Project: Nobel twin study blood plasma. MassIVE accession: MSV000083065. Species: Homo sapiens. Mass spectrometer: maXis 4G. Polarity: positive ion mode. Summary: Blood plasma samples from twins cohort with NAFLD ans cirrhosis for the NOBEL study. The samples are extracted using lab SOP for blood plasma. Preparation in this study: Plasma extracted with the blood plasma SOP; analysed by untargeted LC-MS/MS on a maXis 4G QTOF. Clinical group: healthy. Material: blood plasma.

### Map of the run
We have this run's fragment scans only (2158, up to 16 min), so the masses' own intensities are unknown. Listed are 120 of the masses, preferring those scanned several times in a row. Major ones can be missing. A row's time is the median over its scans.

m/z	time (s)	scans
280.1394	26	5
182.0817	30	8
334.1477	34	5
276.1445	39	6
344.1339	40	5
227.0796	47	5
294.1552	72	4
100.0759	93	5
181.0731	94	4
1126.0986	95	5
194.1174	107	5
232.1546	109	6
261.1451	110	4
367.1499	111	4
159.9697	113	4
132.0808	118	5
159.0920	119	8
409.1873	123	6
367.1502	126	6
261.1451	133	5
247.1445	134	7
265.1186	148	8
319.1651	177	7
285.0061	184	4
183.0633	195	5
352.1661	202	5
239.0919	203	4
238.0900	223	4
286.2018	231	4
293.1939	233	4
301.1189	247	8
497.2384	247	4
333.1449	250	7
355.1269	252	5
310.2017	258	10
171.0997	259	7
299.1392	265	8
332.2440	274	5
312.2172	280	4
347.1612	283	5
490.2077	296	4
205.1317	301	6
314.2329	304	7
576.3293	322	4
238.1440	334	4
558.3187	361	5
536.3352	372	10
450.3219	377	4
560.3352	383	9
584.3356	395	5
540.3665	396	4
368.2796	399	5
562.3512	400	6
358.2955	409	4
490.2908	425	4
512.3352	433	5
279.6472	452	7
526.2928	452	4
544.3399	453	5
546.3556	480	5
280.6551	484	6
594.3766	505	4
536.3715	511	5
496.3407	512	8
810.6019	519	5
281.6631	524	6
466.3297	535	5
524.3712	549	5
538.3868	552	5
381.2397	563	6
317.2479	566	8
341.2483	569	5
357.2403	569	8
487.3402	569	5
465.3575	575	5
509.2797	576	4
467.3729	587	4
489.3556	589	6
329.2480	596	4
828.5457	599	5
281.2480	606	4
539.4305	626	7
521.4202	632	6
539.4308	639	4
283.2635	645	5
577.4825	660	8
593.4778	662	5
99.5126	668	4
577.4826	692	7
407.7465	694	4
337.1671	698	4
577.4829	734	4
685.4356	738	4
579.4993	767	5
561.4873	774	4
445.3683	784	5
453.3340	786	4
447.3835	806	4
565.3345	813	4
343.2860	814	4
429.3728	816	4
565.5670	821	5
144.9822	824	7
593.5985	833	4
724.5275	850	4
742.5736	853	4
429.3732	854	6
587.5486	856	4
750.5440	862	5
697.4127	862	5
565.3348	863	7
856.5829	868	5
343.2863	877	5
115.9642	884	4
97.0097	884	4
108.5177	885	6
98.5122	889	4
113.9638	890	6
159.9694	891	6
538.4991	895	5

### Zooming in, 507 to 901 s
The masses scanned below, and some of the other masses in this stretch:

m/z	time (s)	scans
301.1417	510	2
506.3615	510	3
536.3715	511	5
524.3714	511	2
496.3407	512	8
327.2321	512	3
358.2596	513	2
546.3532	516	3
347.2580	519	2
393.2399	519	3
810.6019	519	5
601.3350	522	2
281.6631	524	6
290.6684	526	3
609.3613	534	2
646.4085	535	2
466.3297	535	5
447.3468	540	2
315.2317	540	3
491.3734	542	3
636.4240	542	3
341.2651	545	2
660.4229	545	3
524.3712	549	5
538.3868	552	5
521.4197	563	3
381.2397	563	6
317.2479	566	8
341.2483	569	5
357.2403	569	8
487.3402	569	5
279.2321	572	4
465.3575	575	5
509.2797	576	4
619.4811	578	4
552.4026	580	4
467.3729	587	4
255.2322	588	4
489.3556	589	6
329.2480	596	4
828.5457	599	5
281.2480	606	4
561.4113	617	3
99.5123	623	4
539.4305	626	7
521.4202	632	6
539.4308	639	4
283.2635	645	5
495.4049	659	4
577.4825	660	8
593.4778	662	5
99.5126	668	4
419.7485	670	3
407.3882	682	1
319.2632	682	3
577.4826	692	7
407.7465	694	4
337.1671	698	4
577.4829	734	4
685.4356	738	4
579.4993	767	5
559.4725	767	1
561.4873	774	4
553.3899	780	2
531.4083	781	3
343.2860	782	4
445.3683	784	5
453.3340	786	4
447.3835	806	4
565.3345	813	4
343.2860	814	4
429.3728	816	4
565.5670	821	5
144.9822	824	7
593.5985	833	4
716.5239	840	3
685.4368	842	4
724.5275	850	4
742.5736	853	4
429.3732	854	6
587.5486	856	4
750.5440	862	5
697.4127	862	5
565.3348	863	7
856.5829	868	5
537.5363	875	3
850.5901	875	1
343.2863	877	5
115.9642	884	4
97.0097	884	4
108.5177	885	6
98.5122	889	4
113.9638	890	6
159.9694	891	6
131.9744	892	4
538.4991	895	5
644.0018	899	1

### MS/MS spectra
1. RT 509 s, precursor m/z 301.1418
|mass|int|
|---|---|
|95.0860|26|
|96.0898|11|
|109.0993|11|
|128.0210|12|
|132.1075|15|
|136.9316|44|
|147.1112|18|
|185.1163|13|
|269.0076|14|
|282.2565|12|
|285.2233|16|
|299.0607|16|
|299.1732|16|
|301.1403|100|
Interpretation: Fragments with one fitting formula: 95.0860 C7H11+.

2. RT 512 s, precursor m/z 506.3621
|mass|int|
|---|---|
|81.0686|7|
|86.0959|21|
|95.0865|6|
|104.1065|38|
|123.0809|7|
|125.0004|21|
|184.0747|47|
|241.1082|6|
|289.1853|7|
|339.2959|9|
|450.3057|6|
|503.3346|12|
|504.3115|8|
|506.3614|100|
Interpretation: Best ion formula, uncertain: C26H53NO6P+.

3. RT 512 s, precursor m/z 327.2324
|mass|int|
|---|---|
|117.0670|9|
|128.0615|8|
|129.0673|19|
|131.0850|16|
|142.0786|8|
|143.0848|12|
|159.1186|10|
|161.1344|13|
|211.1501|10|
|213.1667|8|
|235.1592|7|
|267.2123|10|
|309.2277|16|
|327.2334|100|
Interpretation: Best ion formula, uncertain: C22H31O2+.

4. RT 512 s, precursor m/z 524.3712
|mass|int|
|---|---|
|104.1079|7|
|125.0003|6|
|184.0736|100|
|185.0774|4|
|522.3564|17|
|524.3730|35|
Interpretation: Level 3: LPC 18:0 | C26H54NO7P | [M+H]+.
Peaks: 104.1079: C5H14NO+; 125.0003: C2H6O4P+; 184.0736: C5H15NO4P+; 524.3730: C26H55NO7P+ (precursor)

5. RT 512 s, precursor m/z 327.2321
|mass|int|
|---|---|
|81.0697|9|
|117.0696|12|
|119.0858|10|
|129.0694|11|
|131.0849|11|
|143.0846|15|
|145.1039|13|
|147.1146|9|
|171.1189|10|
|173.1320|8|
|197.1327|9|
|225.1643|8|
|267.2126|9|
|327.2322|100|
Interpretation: Best ion formula, uncertain: C22H31O2+.

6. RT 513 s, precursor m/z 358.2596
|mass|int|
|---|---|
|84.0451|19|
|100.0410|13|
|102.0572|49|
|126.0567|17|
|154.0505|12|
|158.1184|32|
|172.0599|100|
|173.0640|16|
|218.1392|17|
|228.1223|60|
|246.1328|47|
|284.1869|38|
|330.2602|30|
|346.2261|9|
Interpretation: C19H36NO5+; most likely C19H35NO5 as [M+H]+. No structure assigned.

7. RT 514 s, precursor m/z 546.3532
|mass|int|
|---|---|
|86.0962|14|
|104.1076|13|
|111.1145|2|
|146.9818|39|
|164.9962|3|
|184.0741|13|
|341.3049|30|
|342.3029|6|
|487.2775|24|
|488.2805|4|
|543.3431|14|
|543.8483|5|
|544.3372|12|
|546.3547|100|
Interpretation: Appears at about the same time as scan 4, and the two masses fit one molecule, C26H54NO7P, as [M+H]+ there and [M+Na]+ here. Likely the lipid LPC 18:0 (C26H54NO7P, [M+Na]+). Confidence 0.74.
Peaks: 86.0962: C5H12N+; 104.1076: C5H14NO+; 146.9818: C2H5NaO4P+; 341.3049: C21H41O3+; 546.3547: C26H54NNaO7P+ (precursor)

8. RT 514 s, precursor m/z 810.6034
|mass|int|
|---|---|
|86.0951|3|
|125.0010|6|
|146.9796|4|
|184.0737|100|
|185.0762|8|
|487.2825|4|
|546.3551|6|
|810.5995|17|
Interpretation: C46H85NO8P+; most likely C46H84NO8P as [M+H]+. No structure assigned. Confidence 0.90. Class: Glycerophospholipids.
Peaks: 125.0010: C2H6O4P+; 184.0737: C5H15NO4P+; 546.3551: C28H53NO7P+; 810.5995: C46H85NO8P+ (precursor)

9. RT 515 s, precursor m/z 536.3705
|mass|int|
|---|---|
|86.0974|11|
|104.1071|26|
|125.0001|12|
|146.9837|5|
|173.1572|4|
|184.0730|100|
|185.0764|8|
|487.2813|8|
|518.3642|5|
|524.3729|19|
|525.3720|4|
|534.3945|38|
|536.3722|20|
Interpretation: Likely the lipid LPC 19:1 (C27H54NO7P, [M+H]+). Confidence 0.78.
Peaks: 86.0974: C5H12N+; 104.1071: C5H14NO+; 125.0001: C2H6O4P+; 146.9837: C4H4O4P+; 184.0730: C5H15NO4P+; 536.3722: C27H55NO7P+ (precursor)

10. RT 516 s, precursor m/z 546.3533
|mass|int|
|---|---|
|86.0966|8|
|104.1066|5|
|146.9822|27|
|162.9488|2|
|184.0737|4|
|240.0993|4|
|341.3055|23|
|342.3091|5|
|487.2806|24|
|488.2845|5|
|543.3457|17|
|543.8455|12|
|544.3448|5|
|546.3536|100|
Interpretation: Elutes with scan 4, and together they fit one molecule, C26H54NO7P, as [M+H]+ there and [M+Na]+ here. Likely the lipid LPC 18:0 (C26H54NO7P, [M+Na]+). Confidence 0.76.
Peaks: 86.0966: C5H12N+; 104.1066: C5H14NO+; 146.9822: C2H5NaO4P+; 341.3055: C21H41O3+; 487.2806: C23H45NaO7P+; 546.3536: C26H54NNaO7P+ (precursor)

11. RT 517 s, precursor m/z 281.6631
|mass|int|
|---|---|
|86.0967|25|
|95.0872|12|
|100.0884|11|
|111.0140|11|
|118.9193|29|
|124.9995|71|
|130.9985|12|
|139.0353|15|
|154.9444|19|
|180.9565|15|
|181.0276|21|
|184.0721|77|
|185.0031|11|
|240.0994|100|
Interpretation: No annotation.

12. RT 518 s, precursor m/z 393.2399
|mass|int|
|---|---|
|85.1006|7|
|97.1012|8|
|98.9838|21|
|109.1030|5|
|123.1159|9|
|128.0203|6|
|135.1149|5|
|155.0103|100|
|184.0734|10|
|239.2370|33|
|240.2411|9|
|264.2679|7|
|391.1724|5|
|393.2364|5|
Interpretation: Best ion formula, uncertain: C19H38O6P+. Confidence 0.86.
Structure candidates for C19H37O6P [M+H]+, most likely first: CPA(16:0/0:0), CCCCCCCCCCCCCCCC(=O)OCC1COP(=O)(O)O1: 44%; something else: 56%
Peaks: 85.1006: C6H13+; 97.1012: C7H13+; 98.9838: H4O4P+; 155.0103: C3H8O5P+; 239.2370: C16H31O+; 393.2364: C19H38O6P+ (precursor)

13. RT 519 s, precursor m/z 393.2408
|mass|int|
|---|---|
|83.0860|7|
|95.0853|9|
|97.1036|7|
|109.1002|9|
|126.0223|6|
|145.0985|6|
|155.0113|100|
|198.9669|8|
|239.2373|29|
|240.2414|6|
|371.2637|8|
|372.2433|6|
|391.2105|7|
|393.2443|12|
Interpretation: Best ion formula, uncertain: C19H38O6P+. Confidence 0.66.
Peaks: 83.0860: C6H11+; 95.0853: C7H11+; 155.0113: C3H8O5P+; 239.2373: C16H31O+; 393.2443: C19H38O6P+ (precursor)

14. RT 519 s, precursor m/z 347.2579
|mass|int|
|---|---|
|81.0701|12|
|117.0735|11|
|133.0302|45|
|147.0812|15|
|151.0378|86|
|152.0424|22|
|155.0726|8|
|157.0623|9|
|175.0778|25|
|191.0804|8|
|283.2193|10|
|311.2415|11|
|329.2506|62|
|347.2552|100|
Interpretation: Fragments with one fitting formula: 81.0701 C6H9+.

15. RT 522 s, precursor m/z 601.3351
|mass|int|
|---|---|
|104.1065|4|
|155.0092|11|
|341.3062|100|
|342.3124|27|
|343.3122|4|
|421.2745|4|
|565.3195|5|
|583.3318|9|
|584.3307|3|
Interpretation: Tentatively the lipid LPI 18:0 (C27H53O12P, [M+H]+). A better scan would help confirm this. Confidence 0.69.
Peaks: 341.3062: C21H41O3+

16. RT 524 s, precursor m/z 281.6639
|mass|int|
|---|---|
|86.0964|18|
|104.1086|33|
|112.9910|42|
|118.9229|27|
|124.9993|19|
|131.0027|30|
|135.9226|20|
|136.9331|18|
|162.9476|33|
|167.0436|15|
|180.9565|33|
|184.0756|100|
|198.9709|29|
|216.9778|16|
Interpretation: Not annotated.

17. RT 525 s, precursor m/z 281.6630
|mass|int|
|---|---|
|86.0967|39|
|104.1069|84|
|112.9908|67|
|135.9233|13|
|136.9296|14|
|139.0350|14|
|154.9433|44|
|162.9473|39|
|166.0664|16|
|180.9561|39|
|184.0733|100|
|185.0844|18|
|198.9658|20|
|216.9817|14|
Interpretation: Not annotated.

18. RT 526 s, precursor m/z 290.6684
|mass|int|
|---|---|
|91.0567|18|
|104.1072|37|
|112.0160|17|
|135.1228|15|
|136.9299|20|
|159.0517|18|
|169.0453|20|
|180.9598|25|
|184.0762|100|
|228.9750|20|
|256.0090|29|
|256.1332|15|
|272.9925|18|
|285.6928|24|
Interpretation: No confident match or formula.

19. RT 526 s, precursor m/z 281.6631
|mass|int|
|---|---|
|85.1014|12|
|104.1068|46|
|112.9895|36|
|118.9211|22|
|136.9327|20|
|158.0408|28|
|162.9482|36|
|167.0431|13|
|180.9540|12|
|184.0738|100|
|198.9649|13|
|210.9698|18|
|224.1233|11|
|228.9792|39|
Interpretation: No annotation.

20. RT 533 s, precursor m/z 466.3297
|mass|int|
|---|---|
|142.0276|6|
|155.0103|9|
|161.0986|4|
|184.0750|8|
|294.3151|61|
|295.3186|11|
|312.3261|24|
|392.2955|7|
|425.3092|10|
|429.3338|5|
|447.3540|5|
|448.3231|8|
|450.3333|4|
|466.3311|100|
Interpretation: Likely the lipid LPE O-18:1 (C23H48NO6P, [M+H]+). Confidence 0.74.
Peaks: 155.0103: C3H8O5P+; 294.3151: C20H40N+; 312.3261: C20H42NO+; 466.3311: C23H49NO6P+ (precursor)

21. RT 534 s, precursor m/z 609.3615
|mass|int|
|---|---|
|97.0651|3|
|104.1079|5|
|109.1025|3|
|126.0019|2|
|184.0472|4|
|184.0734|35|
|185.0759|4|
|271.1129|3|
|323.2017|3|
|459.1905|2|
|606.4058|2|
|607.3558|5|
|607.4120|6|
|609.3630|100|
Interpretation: Fragments with one fitting formula: 97.0651 C6H9O+.

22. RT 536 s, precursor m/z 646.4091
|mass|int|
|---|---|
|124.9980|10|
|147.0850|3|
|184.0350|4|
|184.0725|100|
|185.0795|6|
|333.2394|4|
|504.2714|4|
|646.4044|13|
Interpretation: Best ion formula, uncertain: C33H61NO9P+. A better scan would help confirm this. Confidence 0.72.

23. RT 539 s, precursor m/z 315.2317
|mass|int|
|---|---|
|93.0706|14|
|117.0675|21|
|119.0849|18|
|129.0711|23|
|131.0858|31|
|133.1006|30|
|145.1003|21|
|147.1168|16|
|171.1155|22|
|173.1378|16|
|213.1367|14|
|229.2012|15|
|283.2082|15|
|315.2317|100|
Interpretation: Ion formula C21H31O2+; adduct and structure open.

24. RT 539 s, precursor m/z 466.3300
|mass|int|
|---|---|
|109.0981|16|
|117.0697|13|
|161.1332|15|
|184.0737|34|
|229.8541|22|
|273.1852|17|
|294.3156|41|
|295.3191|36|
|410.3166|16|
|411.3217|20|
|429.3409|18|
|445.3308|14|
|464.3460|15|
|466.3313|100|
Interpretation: Best ion formula, uncertain: C23H49NO6P+.

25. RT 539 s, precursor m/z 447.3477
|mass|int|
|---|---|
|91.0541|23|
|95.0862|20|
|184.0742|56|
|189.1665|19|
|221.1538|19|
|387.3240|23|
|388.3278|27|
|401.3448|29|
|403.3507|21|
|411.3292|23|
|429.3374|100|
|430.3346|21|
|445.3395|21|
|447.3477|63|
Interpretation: Losses from the precursor: H2O to 429.3374. Fragments with one fitting formula: 95.0862 C7H11+, 91.0541 C7H7+. Possible markers: 91.0541 (benzyl or tropylium).

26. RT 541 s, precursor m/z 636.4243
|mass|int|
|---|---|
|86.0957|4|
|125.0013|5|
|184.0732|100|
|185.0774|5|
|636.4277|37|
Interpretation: Tentatively the lipid PC 24:1;O (C32H62NO9P, [M+H]+). A better scan would help confirm this. Confidence 0.60.
Peaks: 184.0732: C5H15NO4P+; 636.4277: C32H63NO9P+ (precursor)

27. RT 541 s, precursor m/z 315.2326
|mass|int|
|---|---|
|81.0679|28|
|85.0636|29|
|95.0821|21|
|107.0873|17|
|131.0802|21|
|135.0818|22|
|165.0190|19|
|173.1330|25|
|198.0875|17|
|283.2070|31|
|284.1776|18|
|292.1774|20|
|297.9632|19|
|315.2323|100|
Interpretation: Ion formula C21H31O2+; adduct and structure open. A better scan would help confirm this. Some main peaks are unassigned, so the spectrum may be mixed.

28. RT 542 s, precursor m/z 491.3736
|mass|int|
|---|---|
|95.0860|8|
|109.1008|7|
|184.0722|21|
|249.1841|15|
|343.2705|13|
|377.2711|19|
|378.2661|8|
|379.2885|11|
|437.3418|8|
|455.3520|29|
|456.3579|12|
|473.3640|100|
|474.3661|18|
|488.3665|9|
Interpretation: Ion formula C30H51O5+; adduct and structure open. A better scan would help confirm this. Confidence 0.93.
Peaks: 95.0860: C7H11+; 109.1008: C8H13+; 437.3418: C30H45O2+; 455.3520: C30H47O3+; 473.3640: C30H49O4+

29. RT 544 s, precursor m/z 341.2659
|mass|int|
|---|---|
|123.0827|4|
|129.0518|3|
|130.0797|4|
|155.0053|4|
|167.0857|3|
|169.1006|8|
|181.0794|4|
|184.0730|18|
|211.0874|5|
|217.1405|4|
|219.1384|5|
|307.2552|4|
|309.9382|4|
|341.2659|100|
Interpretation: Unassigned.

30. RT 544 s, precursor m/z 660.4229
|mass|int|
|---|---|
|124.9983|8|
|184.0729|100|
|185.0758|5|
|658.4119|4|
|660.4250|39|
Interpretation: Best ion formula, uncertain: C34H63NO9P+. A better scan would help confirm this. Confidence 0.72.
Peaks: 184.0729: C5H15NO4P+; 660.4250: C34H63NO9P+ (precursor)

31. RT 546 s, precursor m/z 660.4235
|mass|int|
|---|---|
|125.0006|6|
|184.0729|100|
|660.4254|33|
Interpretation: Best ion formula, uncertain: C34H63NO9P+. A better scan would help confirm this. Confidence 0.72.
Peaks: 125.0006: C2H6O4P+; 184.0729: C5H15NO4P+; 660.4254: C34H63NO9P+ (precursor)

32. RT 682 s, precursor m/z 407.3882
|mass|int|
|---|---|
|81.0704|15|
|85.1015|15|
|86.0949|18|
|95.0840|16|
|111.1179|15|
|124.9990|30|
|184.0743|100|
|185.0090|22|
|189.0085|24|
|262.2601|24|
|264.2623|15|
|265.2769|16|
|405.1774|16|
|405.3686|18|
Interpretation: Fragments with one fitting formula: 85.1015 C6H13+, 81.0704 C6H9+.

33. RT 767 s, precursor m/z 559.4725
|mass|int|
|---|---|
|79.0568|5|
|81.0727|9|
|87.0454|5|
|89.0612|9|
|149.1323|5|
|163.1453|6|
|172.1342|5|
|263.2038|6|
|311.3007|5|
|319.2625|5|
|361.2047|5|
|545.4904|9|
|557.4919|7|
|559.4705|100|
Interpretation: Best ion formula, uncertain: C36H63O4+.

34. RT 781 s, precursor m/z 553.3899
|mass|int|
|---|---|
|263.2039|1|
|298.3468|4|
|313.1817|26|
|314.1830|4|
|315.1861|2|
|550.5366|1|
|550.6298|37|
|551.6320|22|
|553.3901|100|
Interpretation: Best ion formula, uncertain: C30H58NaO5S+. A better scan would help confirm this.

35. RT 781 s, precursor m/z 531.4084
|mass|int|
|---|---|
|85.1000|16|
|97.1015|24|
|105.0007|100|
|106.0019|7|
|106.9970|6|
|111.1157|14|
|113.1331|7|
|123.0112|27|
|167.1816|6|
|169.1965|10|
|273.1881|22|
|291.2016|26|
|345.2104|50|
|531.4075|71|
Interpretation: [M+H]+ of C30H58O5S; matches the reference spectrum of CCCCCCCCCCCCOC(=O)CCSCCC(=O)OCCCCCCC(O)CCCCC. Branching and double-bond position are not determined by this spectrum. (Organic acids and derivatives > Carboxylic acids and derivatives).
Peaks: 97.1015: C7H13+; 105.0007: C3H5O2S+; 113.1331: C8H17+; 123.0112: C3H7O3S+; 273.1881: C15H29O2S+; 345.2104: C18H33O4S+; 531.4075: C30H59O5S+ (precursor)

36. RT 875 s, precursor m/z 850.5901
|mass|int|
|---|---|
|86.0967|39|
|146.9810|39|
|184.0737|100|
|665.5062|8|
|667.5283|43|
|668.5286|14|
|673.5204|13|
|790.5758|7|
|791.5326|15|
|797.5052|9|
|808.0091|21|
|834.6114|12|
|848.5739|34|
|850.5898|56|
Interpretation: Best ion formula, uncertain: C46H86NNaO9P+. Confidence 0.81. Class: Glycerophospholipids.
Peaks: 86.0967: C5H12N+; 146.9810: C2H5NaO4P+; 665.5062: C43H70O3P+; 673.5204: C45H69O4+; 850.5898: C46H86NNaO9P+ (precursor)

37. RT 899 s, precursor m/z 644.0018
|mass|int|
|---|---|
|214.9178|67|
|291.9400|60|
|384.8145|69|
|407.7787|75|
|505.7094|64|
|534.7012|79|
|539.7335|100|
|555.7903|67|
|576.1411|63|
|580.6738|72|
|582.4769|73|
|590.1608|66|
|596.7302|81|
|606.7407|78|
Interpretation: Reads as inorganic or metal-containing ion. Confidence 0.65.

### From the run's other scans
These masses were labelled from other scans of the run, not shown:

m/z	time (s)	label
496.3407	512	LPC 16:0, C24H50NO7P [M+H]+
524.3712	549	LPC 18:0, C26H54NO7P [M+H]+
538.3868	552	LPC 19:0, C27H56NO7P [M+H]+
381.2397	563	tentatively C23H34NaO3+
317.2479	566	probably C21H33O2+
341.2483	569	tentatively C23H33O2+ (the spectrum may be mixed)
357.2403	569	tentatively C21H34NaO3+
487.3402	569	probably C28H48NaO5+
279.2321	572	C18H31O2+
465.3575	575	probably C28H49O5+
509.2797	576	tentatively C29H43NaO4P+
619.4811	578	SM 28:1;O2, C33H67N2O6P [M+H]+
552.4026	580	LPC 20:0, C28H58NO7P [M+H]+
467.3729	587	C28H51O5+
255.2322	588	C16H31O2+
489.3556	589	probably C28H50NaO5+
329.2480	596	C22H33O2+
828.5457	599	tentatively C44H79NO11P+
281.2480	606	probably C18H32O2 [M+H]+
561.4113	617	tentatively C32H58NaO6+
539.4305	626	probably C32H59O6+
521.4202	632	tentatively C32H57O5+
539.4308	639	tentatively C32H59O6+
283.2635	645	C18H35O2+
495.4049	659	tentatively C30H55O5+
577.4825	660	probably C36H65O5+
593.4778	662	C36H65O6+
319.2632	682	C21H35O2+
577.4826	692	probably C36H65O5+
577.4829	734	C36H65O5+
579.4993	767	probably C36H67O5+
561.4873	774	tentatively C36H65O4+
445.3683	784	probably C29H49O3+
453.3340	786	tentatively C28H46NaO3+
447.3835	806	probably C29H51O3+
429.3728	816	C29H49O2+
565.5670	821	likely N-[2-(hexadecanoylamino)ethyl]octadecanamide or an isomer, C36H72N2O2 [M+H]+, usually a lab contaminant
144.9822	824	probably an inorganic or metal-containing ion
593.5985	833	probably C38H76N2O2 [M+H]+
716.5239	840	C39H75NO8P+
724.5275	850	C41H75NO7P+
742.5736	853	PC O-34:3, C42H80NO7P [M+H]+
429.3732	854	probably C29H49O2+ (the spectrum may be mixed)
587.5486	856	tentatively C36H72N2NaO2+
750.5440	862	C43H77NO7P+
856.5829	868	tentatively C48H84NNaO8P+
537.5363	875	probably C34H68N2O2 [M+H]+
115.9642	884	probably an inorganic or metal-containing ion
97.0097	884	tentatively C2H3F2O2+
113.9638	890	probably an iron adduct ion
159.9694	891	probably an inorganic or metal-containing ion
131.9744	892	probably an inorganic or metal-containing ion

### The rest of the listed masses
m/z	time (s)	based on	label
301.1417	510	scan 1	no label
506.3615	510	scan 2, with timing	probably [M+H-H2O]+ of the molecule that gives 524.3714 (LPC 18:0)
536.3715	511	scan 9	likely LPC 19:1, C27H54NO7P [M+H]+
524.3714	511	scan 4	LPC 18:0, C26H54NO7P [M+H]+
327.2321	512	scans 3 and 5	tentatively C22H31O2+
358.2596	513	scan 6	probably C19H35NO5 [M+H]+
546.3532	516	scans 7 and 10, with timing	probably [M+Na]+ of the molecule that gives 524.3714 (LPC 18:0)
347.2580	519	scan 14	no label
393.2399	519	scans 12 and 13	tentatively C19H38O6P+
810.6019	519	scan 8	probably C46H84NO8P [M+H]+
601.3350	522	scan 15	tentatively LPI 18:0, C27H53O12P [M+H]+
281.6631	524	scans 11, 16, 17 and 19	no label
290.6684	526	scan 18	no label
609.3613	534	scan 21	no label
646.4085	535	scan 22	tentatively C33H61NO9P+
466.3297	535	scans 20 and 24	likely LPE O-18:1, C23H48NO6P [M+H]+
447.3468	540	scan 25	no label
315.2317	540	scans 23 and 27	probably C21H31O2+
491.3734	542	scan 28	probably C30H51O5+
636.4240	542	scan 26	tentatively PC 24:1;O, C32H62NO9P [M+H]+
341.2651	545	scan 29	no label
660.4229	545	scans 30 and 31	tentatively C34H63NO9P+
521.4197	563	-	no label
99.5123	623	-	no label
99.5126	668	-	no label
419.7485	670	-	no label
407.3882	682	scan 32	no label
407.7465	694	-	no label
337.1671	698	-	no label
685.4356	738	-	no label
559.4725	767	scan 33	tentatively C36H63O4+
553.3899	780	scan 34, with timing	probably [M+Na]+ of the molecule that gives 531.4083 (putatively CCCCCCCCCCCCOC(=O)CCSCCC(=O)OCCCCCCC(O)CCCCC or an isomer), usually a lab contaminant
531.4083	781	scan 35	putatively CCCCCCCCCCCCOC(=O)CCSCCC(=O)OCCCCCCC(O)CCCCC or an isomer, C30H58O5S [M+H]+, usually a lab contaminant
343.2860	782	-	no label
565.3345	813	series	probably a PEG-type polymer or detergent, one of a series 44.026 Da apart in neutral mass
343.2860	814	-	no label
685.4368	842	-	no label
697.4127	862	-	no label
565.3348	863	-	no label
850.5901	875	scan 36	tentatively C46H86NNaO9P+
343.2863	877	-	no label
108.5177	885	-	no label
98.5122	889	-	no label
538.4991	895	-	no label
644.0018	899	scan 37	probably an inorganic or metal-containing ion

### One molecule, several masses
- At 511 s, 3 masses probably come from one molecule, LPC 18:0 (C26H54NO7P): 524.3714 [M+H]+, 546.3532 [M+Na]+ and 506.3615 [M+H-H2O]+.
- At 781 s, 2 masses probably come from one molecule, putatively CCCCCCCCCCCCOC(=O)CCSCCC(=O)OCCCCCCC(O)CCCCC or an isomer (C30H58O5S), usually a lab contaminant: 531.4083 [M+H]+ and 553.3899 [M+Na]+.